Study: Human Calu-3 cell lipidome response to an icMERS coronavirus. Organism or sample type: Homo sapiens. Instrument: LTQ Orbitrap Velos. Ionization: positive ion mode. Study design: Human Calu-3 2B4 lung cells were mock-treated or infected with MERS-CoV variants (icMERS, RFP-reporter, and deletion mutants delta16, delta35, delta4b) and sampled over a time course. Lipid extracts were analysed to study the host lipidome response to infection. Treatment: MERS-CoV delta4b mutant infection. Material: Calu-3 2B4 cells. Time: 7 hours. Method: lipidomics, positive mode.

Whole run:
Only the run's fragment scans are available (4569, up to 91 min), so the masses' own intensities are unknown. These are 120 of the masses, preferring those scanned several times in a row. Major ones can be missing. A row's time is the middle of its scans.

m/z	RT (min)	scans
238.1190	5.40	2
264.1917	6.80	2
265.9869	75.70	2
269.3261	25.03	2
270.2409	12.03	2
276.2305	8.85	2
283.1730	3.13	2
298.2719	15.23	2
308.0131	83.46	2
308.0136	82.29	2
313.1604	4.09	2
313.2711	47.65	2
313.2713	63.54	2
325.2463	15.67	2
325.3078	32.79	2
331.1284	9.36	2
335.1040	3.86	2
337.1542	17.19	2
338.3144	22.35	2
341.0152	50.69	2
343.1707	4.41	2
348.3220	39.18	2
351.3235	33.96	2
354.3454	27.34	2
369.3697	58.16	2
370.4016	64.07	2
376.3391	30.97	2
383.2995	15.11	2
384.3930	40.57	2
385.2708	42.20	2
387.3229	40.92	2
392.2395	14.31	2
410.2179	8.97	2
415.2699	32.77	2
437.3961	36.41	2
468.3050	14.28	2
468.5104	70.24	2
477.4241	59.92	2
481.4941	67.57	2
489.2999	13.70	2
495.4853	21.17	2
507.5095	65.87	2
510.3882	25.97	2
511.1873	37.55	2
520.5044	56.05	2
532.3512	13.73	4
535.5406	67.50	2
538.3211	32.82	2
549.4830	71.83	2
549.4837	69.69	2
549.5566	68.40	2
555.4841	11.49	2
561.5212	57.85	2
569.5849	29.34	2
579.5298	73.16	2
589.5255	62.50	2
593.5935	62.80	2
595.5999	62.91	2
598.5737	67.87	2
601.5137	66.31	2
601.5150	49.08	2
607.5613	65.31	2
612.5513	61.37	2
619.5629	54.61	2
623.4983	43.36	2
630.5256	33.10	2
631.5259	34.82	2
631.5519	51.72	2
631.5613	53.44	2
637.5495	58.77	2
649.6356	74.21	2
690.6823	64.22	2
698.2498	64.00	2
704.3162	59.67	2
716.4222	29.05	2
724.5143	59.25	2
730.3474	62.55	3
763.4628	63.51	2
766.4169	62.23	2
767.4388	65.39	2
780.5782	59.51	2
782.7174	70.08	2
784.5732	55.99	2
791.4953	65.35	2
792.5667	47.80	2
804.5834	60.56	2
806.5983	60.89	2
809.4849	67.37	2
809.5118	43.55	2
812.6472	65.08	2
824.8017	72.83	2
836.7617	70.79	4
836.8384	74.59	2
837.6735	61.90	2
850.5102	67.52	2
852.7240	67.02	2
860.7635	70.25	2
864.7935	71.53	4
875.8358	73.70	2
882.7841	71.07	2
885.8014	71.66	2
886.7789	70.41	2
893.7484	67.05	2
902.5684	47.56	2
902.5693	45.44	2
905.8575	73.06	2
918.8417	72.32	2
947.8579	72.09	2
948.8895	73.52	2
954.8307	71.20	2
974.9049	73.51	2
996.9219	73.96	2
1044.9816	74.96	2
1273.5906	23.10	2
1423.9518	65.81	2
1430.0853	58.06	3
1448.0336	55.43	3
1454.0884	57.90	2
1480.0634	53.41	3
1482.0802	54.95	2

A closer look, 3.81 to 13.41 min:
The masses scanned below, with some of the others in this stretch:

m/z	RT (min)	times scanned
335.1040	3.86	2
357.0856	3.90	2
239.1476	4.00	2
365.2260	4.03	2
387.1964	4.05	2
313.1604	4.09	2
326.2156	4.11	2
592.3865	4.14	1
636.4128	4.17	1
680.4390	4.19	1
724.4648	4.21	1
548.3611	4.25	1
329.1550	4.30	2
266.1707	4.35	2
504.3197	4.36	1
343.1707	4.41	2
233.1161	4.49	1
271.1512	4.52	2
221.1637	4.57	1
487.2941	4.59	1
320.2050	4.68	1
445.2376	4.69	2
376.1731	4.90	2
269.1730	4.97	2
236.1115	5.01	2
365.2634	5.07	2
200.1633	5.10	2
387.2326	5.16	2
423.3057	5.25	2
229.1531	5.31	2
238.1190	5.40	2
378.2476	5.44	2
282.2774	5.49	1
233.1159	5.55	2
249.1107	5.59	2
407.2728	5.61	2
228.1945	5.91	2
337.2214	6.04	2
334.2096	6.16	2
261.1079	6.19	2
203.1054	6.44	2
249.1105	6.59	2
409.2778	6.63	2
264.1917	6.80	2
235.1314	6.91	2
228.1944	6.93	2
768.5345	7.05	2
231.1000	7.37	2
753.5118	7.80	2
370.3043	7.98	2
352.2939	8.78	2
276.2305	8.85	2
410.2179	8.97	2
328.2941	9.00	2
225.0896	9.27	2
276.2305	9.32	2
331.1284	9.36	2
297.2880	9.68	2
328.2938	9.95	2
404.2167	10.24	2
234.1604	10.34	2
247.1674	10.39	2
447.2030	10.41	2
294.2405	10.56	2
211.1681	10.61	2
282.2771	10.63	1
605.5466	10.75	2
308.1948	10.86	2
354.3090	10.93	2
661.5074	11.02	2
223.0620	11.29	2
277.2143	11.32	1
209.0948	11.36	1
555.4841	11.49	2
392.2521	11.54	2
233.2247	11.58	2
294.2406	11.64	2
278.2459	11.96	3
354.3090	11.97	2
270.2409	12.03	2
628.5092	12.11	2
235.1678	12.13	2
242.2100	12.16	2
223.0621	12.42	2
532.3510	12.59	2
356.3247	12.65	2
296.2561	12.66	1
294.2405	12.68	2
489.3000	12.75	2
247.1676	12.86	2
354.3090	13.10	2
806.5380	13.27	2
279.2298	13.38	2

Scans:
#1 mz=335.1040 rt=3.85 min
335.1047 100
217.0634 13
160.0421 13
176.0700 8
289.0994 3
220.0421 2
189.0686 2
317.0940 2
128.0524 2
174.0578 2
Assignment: Formula C16H18N2O4S, ion [M+H]+. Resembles Penicillin G (CC1(C)SC2C(N=C(O)Cc3ccccc3)C(=O)N2C1C(=O)O) but not peak for peak; possibly an isomer. Belongs to Organic acids and derivatives / Carboxylic acids and derivatives.
Peak assignments:
- 335.1047: C16H19N2O4S+ (precursor)
- 317.0940: C16H17N2O3S+ (H2O lost)
- 289.0994: C15H17N2O2S+ (CH2O2 lost)
- 220.0421: C11H10NO2S+
- 217.0634: C8H13N2O3S+
- 176.0700: C10H10NO2+
- 174.0578: C7H12NO2S+
- 160.0421: C6H10NO2S+
- 128.0524: C6H10NS+

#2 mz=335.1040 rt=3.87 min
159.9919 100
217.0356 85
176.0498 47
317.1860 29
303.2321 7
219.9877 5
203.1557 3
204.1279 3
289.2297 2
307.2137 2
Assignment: The ion is C16H19N2O4S+. Class: Peptidomimetics. This scan alone may not settle the call.
Peak assignments:
- 217.0356: C11H7NO4+•

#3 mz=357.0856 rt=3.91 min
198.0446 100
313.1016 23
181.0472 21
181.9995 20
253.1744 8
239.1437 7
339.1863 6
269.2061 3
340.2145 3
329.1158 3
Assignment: Elutes with scan 1, and the two masses fit one molecule, C16H18N2O4S, as [M+H]+ there and [M+Na]+ here. Likely Penicillin G, CC1(C)SC2C(NC(=O)Cc3ccccc3)C(=O)N2C1C(=O)O or a close isomer (C16H18N2O4S, [M+Na]+). Class: Peptidomimetics. This scan alone may not settle the call.
Peak assignments:
- 198.0446: C8H10N2O2S+•
- 181.0472: C7H10NaO4+

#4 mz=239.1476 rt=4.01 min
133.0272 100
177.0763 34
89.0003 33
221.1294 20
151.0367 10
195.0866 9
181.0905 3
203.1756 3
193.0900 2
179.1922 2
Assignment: The ion is C10H23O6+. This scan alone may not settle the call. Some main peaks are unassigned, so the spectrum may be mixed.

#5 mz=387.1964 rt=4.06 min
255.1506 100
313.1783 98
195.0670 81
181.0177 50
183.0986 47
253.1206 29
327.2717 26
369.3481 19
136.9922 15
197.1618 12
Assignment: Best ion formula, uncertain: C17H32NaO8+. This scan alone may not settle the call. Some main peaks are unassigned, so the spectrum may be mixed.

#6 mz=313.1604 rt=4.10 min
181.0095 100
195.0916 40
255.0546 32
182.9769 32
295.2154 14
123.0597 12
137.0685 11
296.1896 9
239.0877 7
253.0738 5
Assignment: Best ion formula, uncertain: C14H26NaO6+. This scan alone may not settle the call. Some main peaks are unassigned, so the spectrum may be mixed.

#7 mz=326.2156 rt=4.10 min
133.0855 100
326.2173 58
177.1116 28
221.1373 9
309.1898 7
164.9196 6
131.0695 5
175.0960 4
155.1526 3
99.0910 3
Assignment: Ion C14H32NO7+, likely [M+NH4]+ of C14H28O7; structure open.
Structure candidates, most likely first:
- 21-Crown-7, C1COCCOCCOCCOCCOCCOCCO1 as [M+NH4]+: 0.50
- C=COCCOCCOCCOCCOCCOCCO as [M+NH4]+: 0.14
- 2-methyl-1,3,6,9,12,15,18-heptaoxacycloicosane, CC1OCCOCCOCCOCCOCCOCCO1 as [M+NH4]+: 0.05
- NCCOCCOCCOCCOCCOCCOCCO as [M+H]+: 0.04
- not listed: 0.27
Peak assignments:
- 326.2173: C14H32NO7+ (precursor)
- 309.1898: C14H29O7+ (NH3 lost)
- 221.1373: C10H21O5+
- 177.1116: C8H17O4+
- 133.0855: C6H13O3+
- 131.0695: C6H11O3+

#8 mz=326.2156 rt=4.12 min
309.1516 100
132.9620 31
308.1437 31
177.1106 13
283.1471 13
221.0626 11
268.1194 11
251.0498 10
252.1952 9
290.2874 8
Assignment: The ion is C14H32NO7+. This scan alone may not settle the call. Some main peaks are unassigned, so the spectrum may be mixed.

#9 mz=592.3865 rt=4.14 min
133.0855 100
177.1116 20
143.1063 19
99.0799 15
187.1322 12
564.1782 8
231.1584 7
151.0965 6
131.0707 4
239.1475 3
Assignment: Best ion formula, uncertain: C26H58NO13+.
Structure candidates for C26H54O13 [M+NH4]+, most likely first:
- OCCOCCOCCOCCOCCOCCCCOCCOCCOCCOCCOCCOCCO: 0.12
- not listed: 0.88
Peak assignments:
- 231.1584: C12H23O4+
- 187.1322: C10H19O3+
- 177.1116: C8H17O4+
- 151.0965: C6H15O4+
- 143.1063: C8H15O2+
- 133.0855: C6H13O3+
- 99.0799: C6H11O+

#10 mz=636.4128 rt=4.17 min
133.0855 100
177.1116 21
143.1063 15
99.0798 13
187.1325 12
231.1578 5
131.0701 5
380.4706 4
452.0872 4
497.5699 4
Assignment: Best ion formula, uncertain: C28H62NO14+.
Structure candidates for C28H58O14 [M+NH4]+, most likely first:
- OCCOCCOCCOCCOCCOCCOCCCCOCCOCCOCCOCCOCCOCCO (in silico): 0.08
- OCCOCCOCCOCCOCCOCCCCOCCOCCOCCOCCOCCOCCOCCO (in silico): 0.03
- not listed: 0.89
Peak assignments:
- 231.1578: C12H23O4+
- 187.1325: C10H19O3+
- 177.1116: C8H17O4+
- 143.1063: C8H15O2+
- 133.0855: C6H13O3+
- 131.0701: C6H11O3+
- 99.0798: C6H11O+

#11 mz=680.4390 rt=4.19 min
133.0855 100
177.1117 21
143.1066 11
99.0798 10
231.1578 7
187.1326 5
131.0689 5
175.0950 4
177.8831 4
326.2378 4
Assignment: Best ion formula, uncertain: C30H66NO15+.
Peak assignments:
- 231.1578: C12H23O4+
- 187.1326: C10H19O3+
- 177.1117: C8H17O4+
- 175.0950: C8H15O4+
- 143.1066: C8H15O2+
- 133.0855: C6H13O3+
- 131.0689: C6H11O3+
- 99.0798: C6H11O+

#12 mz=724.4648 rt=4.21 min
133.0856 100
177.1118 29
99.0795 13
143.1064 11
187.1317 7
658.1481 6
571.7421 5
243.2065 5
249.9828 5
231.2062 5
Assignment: Best ion formula, uncertain: C32H70NO16+.
Structure candidates for C32H66O16 [M+NH4]+, most likely first:
- OCCOCCOCCOCCOCCOCCOCCOCCCCOCCOCCOCCOCCOCCOCCOCCO (in silico): 0.16
- not listed: 0.84
Peak assignments:
- 249.9828: C6H4NO10+
- 187.1317: C10H19O3+
- 177.1118: C8H17O4+
- 143.1064: C8H15O2+
- 133.0856: C6H13O3+
- 99.0795: C6H11O+

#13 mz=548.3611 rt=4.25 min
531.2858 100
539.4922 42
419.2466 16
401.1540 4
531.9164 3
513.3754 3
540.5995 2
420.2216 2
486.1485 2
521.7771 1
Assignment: Best ion formula, uncertain: C24H54NO12+. This scan alone may not settle the call. Some main peaks are unassigned, so the spectrum may be mixed.

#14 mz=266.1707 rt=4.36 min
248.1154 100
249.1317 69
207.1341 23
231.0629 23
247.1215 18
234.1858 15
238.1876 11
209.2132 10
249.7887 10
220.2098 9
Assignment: Best ion formula, uncertain: C13H25NNaO3+. This ion alone may not settle the call. Some main peaks are unassigned, so the spectrum may be mixed.

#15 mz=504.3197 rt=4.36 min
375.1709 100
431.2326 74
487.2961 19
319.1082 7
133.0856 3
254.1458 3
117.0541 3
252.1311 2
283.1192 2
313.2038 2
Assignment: Best ion formula, uncertain: C29H47NO4P+.
Structure candidates for C29H43O4P [M+NH4]+, most likely first:
- CC(C)(C)c1cc2c(c(C(C)(C)C)c1)OP(=O)(O)Oc1c(cc(C(C)(C)C)cc1C(C)(C)C)C2: 0.47
- not listed: 0.53
Peak assignments:
- 487.2961: C29H44O4P+ (NH3 lost)
- 431.2326: C25H36O4P+ (C4H11N lost)
- 375.1709: C21H28O4P+
- 319.1082: C17H20O4P+

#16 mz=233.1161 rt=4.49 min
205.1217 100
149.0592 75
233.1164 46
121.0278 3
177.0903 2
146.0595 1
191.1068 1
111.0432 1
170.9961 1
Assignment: Tentatively 5-(4-ethoxyphenyl)-3-methyl-5-oxopentanoic acid, CCOc1ccc(C(=O)CC(C)CC(=O)O)cc1 or a related isomer (C14H18O4, [M+H-H2O]+). Class: Organooxygen compounds.
Structure candidates for C14H18O4 [M+H-H2O]+, most likely first:
- 5-(4-ethoxyphenyl)-3-methyl-5-oxopentanoic acid, CCOc1ccc(C(=O)CC(C)CC(=O)O)cc1: 0.38
- not listed: 0.62
Peak assignments:
- 233.1164: C14H17O3+ (precursor)
- 205.1217: C13H17O2+ (CO lost)
- 149.0592: C9H9O2+ (C5H8O lost)

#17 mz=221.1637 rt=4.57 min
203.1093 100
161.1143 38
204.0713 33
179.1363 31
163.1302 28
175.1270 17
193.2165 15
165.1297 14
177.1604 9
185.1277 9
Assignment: Best ion formula, uncertain: C13H21N2O+. This scan alone may not settle the call. Some main peaks are unassigned, so the spectrum may be mixed.

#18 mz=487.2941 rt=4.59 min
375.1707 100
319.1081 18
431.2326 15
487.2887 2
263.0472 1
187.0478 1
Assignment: Tentatively CC(C)(C)c1cc2c(c(C(C)(C)C)c1)OP(=O)(O)Oc1c(cc(C(C)(C)C)cc1C(C)(C)C)C2 (C29H43O4P, [M+H]+). Class: Organic phosphoric acids and derivatives.
Structure candidates for C29H43O4P [M+H]+, most likely first:
- CC(C)(C)c1cc2c(c(C(C)(C)C)c1)OP(=O)(O)Oc1c(cc(C(C)(C)C)cc1C(C)(C)C)C2: 0.53
- CC(C)(C)c1ccc2c(C(C)(C)C)c1Cc1c(C(C)(C)C)ccc(c1C(C)(C)C)OP(=O)(O)O2: 0.04
- COP1(=O)Oc2c(cc(C(C)(C)C)cc2C(C)(C)C)-c2cc(C(C)(C)C)cc(C(C)(C)C)c2O1: 0.04
- CC(C)(C)c1cc2c(c(C(C)(C)C)c1)Cc1c(cc(C(C)(C)C)cc1C(C)(C)C)OP(=O)(O)O2: 0.04
- not listed: 0.35
Peak assignments:
- 431.2326: C25H36O4P+ (C4H8 lost)
- 375.1707: C21H28O4P+
- 319.1081: C17H20O4P+

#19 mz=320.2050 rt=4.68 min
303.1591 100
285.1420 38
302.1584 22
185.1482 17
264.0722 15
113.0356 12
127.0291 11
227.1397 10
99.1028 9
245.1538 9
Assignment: Best ion formula, uncertain: C15H30NO6+. This ion alone may not settle the call. Some main peaks are unassigned, so the spectrum may be mixed.

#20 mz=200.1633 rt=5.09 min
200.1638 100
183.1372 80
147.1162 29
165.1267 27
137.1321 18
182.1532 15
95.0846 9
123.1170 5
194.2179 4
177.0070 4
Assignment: The ion is C11H22NO2+.
Peak assignments:
- 200.1638: C11H22NO2+ (precursor)
- 183.1372: C11H19O2+ (NH3 lost)
- 182.1532: C11H20NO+ (H2O lost)
- 165.1267: C11H17O+ (H2O + NH3 lost)
- 147.1162: C11H15+ (2 H2O + NH3 lost)
- 137.1321: C10H17+ (CH5NO2 lost)
- 123.1170: C9H15+ (C2H7NO2 lost)
- 95.0846: C7H11+

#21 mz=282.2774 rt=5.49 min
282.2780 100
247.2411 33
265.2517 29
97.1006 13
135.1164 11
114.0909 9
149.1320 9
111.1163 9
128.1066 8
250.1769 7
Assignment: FA 18:1 amide, C18H35NO, [M+H]+ (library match). The chain is known only by its carbons and double bonds. Compound class: fatty acid amide.
Peak assignments:
- 282.2780: C18H36NO+ (precursor)
- 265.2517: C18H33O+ (NH3 lost)
- 247.2411: C18H31+ (H2O + NH3 lost)
- 149.1320: C11H17+
- 135.1164: C10H15+
- 128.1066: C7H14NO+
- 114.0909: C6H12NO+
- 111.1163: C8H15+
- 97.1006: C7H13+

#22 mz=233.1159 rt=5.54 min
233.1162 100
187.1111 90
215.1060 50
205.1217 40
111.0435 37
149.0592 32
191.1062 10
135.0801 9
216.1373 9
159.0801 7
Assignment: Ion C14H17O3+, likely [M+H]+ of C14H16O3; structure open.
Peak assignments:
- 233.1162: C14H17O3+ (precursor)
- 215.1060: C14H15O2+ (H2O lost)
- 205.1217: C13H17O2+ (CO lost)
- 191.1062: C12H15O2+ (C2H2O lost)
- 187.1111: C13H15O+ (CH2O2 lost)
- 159.0801: C11H11O+ (C3H6O2 lost)
- 149.0592: C9H9O2+ (C5H8O lost)
- 135.0801: C9H11O+ (C5H6O2 lost)
- 111.0435: C6H7O2+

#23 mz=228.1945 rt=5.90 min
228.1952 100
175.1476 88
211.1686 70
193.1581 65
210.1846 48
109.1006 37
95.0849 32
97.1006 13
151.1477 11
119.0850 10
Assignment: The ion is C13H26NO2+. Class: Fatty Acyls.
Peak assignments:
- 228.1952: C13H26NO2+ (precursor)
- 211.1686: C13H23O2+ (NH3 lost)
- 210.1846: C13H24NO+ (H2O lost)
- 193.1581: C13H21O+ (H2O + NH3 lost)
- 175.1476: C13H19+ (2 H2O + NH3 lost)
- 151.1477: C11H19+ (C2H7NO2 lost)
- 119.0850: C9H11+
- 109.1006: C8H13+
- 97.1006: C7H13+
- 95.0849: C7H11+

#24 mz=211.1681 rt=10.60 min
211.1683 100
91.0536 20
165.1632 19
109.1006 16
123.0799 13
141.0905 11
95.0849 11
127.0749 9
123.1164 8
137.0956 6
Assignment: Ion C13H23O2+, likely [M+H]+ of C13H22O2; structure open.
Structure candidates for C13H22O2 [M+H]+, most likely first:
- 2-heptyl-3,4-dimethyl-2H-furan-5-one, CCCCCCCC1OC(=O)C(C)=C1C: 0.18
- 5-methyl-3-(5-methylheptyl)furan-2(5H)-one, CCC(C)CCCCC1=CC(C)OC1=O: 0.07
- not listed: 0.75
Peak assignments:
- 211.1683: C13H23O2+ (precursor)
- 165.1632: C12H21+ (CH2O2 lost)
- 141.0905: C8H13O2+ (C5H10 lost)
- 137.0956: C9H13O+ (C4H10O lost)
- 127.0749: C7H11O2+ (C6H12 lost)
- 123.1164: C9H15+ (C4H8O2 lost)
- 123.0799: C8H11O+ (C5H12O lost)
- 109.1006: C8H13+
- 95.0849: C7H11+
- 91.0536: C7H7+

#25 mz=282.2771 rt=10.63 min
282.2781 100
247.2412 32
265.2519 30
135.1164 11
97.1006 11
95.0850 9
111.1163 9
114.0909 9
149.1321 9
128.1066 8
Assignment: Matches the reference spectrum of FA 18:1 amide: C18H35NO, ion [M+H]+. Belongs to fatty acid amide.
Peak assignments:
- 282.2781: C18H36NO+ (precursor)
- 265.2519: C18H33O+ (NH3 lost)
- 247.2412: C18H31+ (H2O + NH3 lost)
- 149.1321: C11H17+
- 135.1164: C10H15+
- 128.1066: C7H14NO+
- 114.0909: C6H12NO+
- 111.1163: C8H15+
- 97.1006: C7H13+
- 95.0850: C7H11+

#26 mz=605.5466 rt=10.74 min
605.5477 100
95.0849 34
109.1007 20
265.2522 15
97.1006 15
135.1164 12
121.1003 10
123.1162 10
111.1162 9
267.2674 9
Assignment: The ion is C39H73O4+. Class: Glycerolipids.
Peak assignments:
- 605.5477: C39H73O4+ (precursor)
- 267.2674: C18H35O+
- 265.2522: C18H33O+
- 135.1164: C10H15+
- 123.1162: C9H15+
- 121.1003: C9H13+
- 111.1162: C8H15+
- 109.1007: C8H13+
- 97.1006: C7H13+
- 95.0849: C7H11+

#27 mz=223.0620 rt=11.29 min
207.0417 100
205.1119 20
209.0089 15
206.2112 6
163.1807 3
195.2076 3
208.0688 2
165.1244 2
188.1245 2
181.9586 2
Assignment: Likely siloxane background ion. This scan alone may not settle the call.

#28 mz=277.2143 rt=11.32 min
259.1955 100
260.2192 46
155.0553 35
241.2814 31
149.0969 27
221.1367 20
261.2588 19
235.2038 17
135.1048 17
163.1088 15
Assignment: Best ion formula, uncertain: C18H29O2+. This scan alone may not settle the call. Some main peaks are unassigned, so the spectrum may be mixed.

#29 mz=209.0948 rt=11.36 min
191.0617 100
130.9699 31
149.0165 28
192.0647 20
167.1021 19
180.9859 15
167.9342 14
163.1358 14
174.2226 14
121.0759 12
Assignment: The ion is C15H13O+. This scan alone may not settle the call. Some main peaks are unassigned, so the spectrum may be mixed.

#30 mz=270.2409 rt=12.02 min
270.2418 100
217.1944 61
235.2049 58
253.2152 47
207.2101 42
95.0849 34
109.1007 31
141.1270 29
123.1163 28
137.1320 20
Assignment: The ion is C16H32NO2+.
Peak assignments:
- 270.2418: C16H32NO2+ (precursor)
- 253.2152: C16H29O2+ (NH3 lost)
- 235.2049: C16H27O+ (H2O + NH3 lost)
- 217.1944: C16H25+ (2 H2O + NH3 lost)
- 207.2101: C15H27+ (CH5NO2 lost)
- 141.1270: C9H17O+
- 137.1320: C10H17+
- 123.1163: C9H15+
- 109.1007: C8H13+
- 95.0849: C7H11+

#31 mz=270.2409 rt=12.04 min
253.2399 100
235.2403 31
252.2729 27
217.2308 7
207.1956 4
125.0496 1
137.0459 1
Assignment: The ion is C16H32NO2+.

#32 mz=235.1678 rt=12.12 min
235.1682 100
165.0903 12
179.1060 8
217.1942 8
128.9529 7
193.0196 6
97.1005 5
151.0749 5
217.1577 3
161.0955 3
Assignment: Ion C15H23O2+, likely [M+H]+ of C15H22O2; structure open.
Peak assignments:
- 235.1682: C15H23O2+ (precursor)
- 217.1577: C15H21O+ (H2O lost)
- 179.1060: C11H15O2+ (C4H8 lost)
- 165.0903: C10H13O2+ (C5H10 lost)
- 161.0955: C11H13O+ (C4H10O lost)
- 151.0749: C9H11O2+ (C6H12 lost)
- 97.1005: C7H13+

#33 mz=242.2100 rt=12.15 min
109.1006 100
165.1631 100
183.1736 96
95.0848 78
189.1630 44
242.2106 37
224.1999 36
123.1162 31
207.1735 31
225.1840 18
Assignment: The ion is C14H28NO2+.
Peak assignments:
- 242.2106: C14H28NO2+ (precursor)
- 225.1840: C14H25O2+ (NH3 lost)
- 224.1999: C14H26NO+ (H2O lost)
- 207.1735: C14H23O+ (H2O + NH3 lost)
- 189.1630: C14H21+ (2 H2O + NH3 lost)
- 183.1736: C12H23O+ (C2H5NO lost)
- 165.1631: C12H21+ (C2H7NO2 lost)
- 123.1162: C9H15+
- 109.1006: C8H13+
- 95.0848: C7H11+

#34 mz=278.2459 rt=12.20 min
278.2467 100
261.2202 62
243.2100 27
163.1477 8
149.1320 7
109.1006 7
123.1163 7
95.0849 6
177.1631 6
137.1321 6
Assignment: The ion is C18H32NO+.
Peak assignments:
- 278.2467: C18H32NO+ (precursor)
- 261.2202: C18H29O+ (NH3 lost)
- 243.2100: C18H27+ (H2O + NH3 lost)
- 177.1631: C13H21+
- 163.1477: C12H19+
- 149.1320: C11H17+
- 137.1321: C10H17+
- 123.1163: C9H15+
- 109.1006: C8H13+
- 95.0849: C7H11+

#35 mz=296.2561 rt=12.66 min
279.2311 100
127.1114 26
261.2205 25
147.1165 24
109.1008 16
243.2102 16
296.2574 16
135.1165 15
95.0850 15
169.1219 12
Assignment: The ion is C18H34NO2+.
Peak assignments:
- 296.2574: C18H34NO2+ (precursor)
- 279.2311: C18H31O2+ (NH3 lost)
- 261.2205: C18H29O+ (H2O + NH3 lost)
- 243.2102: C18H27+ (2 H2O + NH3 lost)
- 169.1219: C10H17O2+
- 147.1165: C11H15+
- 135.1165: C10H15+
- 127.1114: C8H15O+
- 109.1008: C8H13+
- 95.0850: C7H11+

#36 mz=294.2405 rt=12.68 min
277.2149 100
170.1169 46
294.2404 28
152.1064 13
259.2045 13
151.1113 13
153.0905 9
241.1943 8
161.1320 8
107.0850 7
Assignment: The ion is C18H32NO2+.
Peak assignments:
- 294.2404: C18H32NO2+ (precursor)
- 277.2149: C18H29O2+ (NH3 lost)
- 259.2045: C18H27O+ (H2O + NH3 lost)
- 241.1943: C18H25+ (2 H2O + NH3 lost)
- 170.1169: C9H16NO2+
- 161.1320: C12H17+
- 153.0905: C9H13O2+
- 152.1064: C9H14NO+
- 151.1113: C10H15O+
- 107.0850: C8H11+

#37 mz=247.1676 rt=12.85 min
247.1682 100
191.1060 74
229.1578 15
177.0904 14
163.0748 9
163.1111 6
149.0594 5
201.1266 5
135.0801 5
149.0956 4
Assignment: Ion C16H23O2+, likely [M+H]+ of C16H22O2; structure open.
Peak assignments:
- 247.1682: C16H23O2+ (precursor)
- 229.1578: C16H21O+ (H2O lost)
- 201.1266: C14H17O+ (C2H6O lost)
- 191.1060: C12H15O2+ (C4H8 lost)
- 177.0904: C11H13O2+ (C5H10 lost)
- 163.1111: C11H15O+ (C5H8O lost)
- 163.0748: C10H11O2+ (C6H12 lost)
- 149.0956: C10H13O+ (C6H10O lost)
- 149.0594: C9H9O2+ (C7H14 lost)
- 135.0801: C9H11O+

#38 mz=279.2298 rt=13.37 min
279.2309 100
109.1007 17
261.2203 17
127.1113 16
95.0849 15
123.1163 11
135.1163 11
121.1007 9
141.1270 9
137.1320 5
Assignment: The ion is C18H31O2+. Class: Fatty Acyls.
Peak assignments:
- 279.2309: C18H31O2+ (precursor)
- 261.2203: C18H29O+ (H2O lost)
- 141.1270: C9H17O+
- 137.1320: C10H17+
- 135.1163: C10H15+
- 127.1113: C8H15O+
- 123.1163: C9H15+
- 121.1007: C9H13+
- 109.1007: C8H13+
- 95.0849: C7H11+

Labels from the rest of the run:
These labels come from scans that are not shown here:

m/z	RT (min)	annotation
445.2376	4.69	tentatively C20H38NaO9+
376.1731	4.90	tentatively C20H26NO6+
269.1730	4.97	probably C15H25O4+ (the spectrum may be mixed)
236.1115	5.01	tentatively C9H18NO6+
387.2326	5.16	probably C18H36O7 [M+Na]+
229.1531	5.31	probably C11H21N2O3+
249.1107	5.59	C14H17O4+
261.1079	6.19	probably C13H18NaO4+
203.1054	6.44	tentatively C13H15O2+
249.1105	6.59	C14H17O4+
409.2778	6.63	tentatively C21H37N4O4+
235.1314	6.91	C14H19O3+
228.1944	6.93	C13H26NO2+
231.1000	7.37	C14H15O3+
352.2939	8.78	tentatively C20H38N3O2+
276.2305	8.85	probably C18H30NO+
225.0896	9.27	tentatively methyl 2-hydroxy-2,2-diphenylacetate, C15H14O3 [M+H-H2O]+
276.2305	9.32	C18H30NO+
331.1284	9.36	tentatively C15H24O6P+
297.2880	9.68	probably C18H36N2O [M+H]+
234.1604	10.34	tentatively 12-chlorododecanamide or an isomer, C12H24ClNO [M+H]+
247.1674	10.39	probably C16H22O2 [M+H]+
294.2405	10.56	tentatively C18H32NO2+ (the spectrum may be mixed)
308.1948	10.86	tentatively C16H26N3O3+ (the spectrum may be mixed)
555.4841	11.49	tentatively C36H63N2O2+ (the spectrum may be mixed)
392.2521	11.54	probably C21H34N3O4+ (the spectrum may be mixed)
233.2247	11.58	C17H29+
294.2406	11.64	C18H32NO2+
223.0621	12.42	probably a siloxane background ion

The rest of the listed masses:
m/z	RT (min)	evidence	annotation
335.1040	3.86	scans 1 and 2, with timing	probably [M+H]+ of the molecule that gives 357.0856 (likely Penicillin G or an isomer)
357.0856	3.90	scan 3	likely Penicillin G or an isomer, C16H18N2O4S [M+Na]+
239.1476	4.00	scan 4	probably C10H23O6+ (the spectrum may be mixed)
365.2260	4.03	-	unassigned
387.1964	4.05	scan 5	tentatively C17H32NaO8+ (the spectrum may be mixed)
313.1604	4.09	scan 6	tentatively C14H26NaO6+ (the spectrum may be mixed)
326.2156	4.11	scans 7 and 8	probably C14H28O7 [M+NH4]+
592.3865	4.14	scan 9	tentatively C26H58NO13+
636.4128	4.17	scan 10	tentatively C28H62NO14+
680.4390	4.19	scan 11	tentatively C30H66NO15+
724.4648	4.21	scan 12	tentatively C32H70NO16+
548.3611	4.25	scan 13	tentatively C24H54NO12+ (the spectrum may be mixed)
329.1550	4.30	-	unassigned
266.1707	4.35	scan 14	tentatively C13H25NNaO3+ (the spectrum may be mixed)
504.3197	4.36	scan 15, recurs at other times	tentatively C29H47NO4P+ (perhaps background, or a peak's tail)
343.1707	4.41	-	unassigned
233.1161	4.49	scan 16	tentatively 5-(4-ethoxyphenyl)-3-methyl-5-oxopentanoic acid or an isomer, C14H18O4 [M+H-H2O]+
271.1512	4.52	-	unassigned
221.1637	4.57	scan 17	tentatively C13H21N2O+ (the spectrum may be mixed)
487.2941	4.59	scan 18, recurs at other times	tentatively CC(C)(C)c1cc2c(c(C(C)(C)C)c1)OP(=O)(O)Oc1c(cc(C(C)(C)C)cc1C(C)(C)C)C2, C29H43O4P [M+H]+, usually a lab contaminant (perhaps background, or a peak's tail)
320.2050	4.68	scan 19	tentatively C15H30NO6+ (the spectrum may be mixed)
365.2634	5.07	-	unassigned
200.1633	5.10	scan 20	C11H22NO2+
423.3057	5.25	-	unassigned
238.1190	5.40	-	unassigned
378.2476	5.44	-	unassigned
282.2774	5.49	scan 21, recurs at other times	putatively FA 18:1 amide, C18H35NO [M+H]+, usually a lab contaminant (perhaps background, or a peak's tail)
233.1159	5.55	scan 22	probably C14H16O3 [M+H]+
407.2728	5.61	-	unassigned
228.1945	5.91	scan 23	C13H26NO2+
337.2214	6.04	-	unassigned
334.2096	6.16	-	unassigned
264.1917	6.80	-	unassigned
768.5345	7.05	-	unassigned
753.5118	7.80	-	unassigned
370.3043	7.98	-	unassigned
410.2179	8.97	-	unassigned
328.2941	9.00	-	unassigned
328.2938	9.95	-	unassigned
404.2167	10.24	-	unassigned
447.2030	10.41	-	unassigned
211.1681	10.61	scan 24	probably C13H22O2 [M+H]+
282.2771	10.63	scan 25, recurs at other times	putatively FA 18:1 amide, C18H35NO [M+H]+, usually a lab contaminant (perhaps background, or a peak's tail)
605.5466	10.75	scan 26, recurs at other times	C39H73O4+ (perhaps background, or a peak's tail)
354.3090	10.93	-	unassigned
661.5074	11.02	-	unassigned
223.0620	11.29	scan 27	probably a siloxane background ion
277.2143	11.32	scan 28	tentatively C18H29O2+ (the spectrum may be mixed)
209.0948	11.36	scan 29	probably C15H13O+ (the spectrum may be mixed)
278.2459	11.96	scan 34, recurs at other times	C18H32NO+ (perhaps background, or a peak's tail)
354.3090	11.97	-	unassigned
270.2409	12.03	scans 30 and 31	C16H32NO2+
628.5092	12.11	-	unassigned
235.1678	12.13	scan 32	probably C15H22O2 [M+H]+
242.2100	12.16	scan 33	C14H28NO2+
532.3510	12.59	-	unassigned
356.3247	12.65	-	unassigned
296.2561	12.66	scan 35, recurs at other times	C18H34NO2+ (perhaps background, or a peak's tail)
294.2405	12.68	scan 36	C18H32NO2+
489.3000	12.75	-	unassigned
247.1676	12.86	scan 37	probably C16H22O2 [M+H]+
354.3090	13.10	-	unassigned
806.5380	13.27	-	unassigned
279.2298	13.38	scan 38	C18H31O2+

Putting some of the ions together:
- At 3.90 min, 2 masses probably come from one molecule, likely Penicillin G or an isomer (C16H18N2O4S): 357.0856 [M+Na]+ and 335.1040 [M+H]+.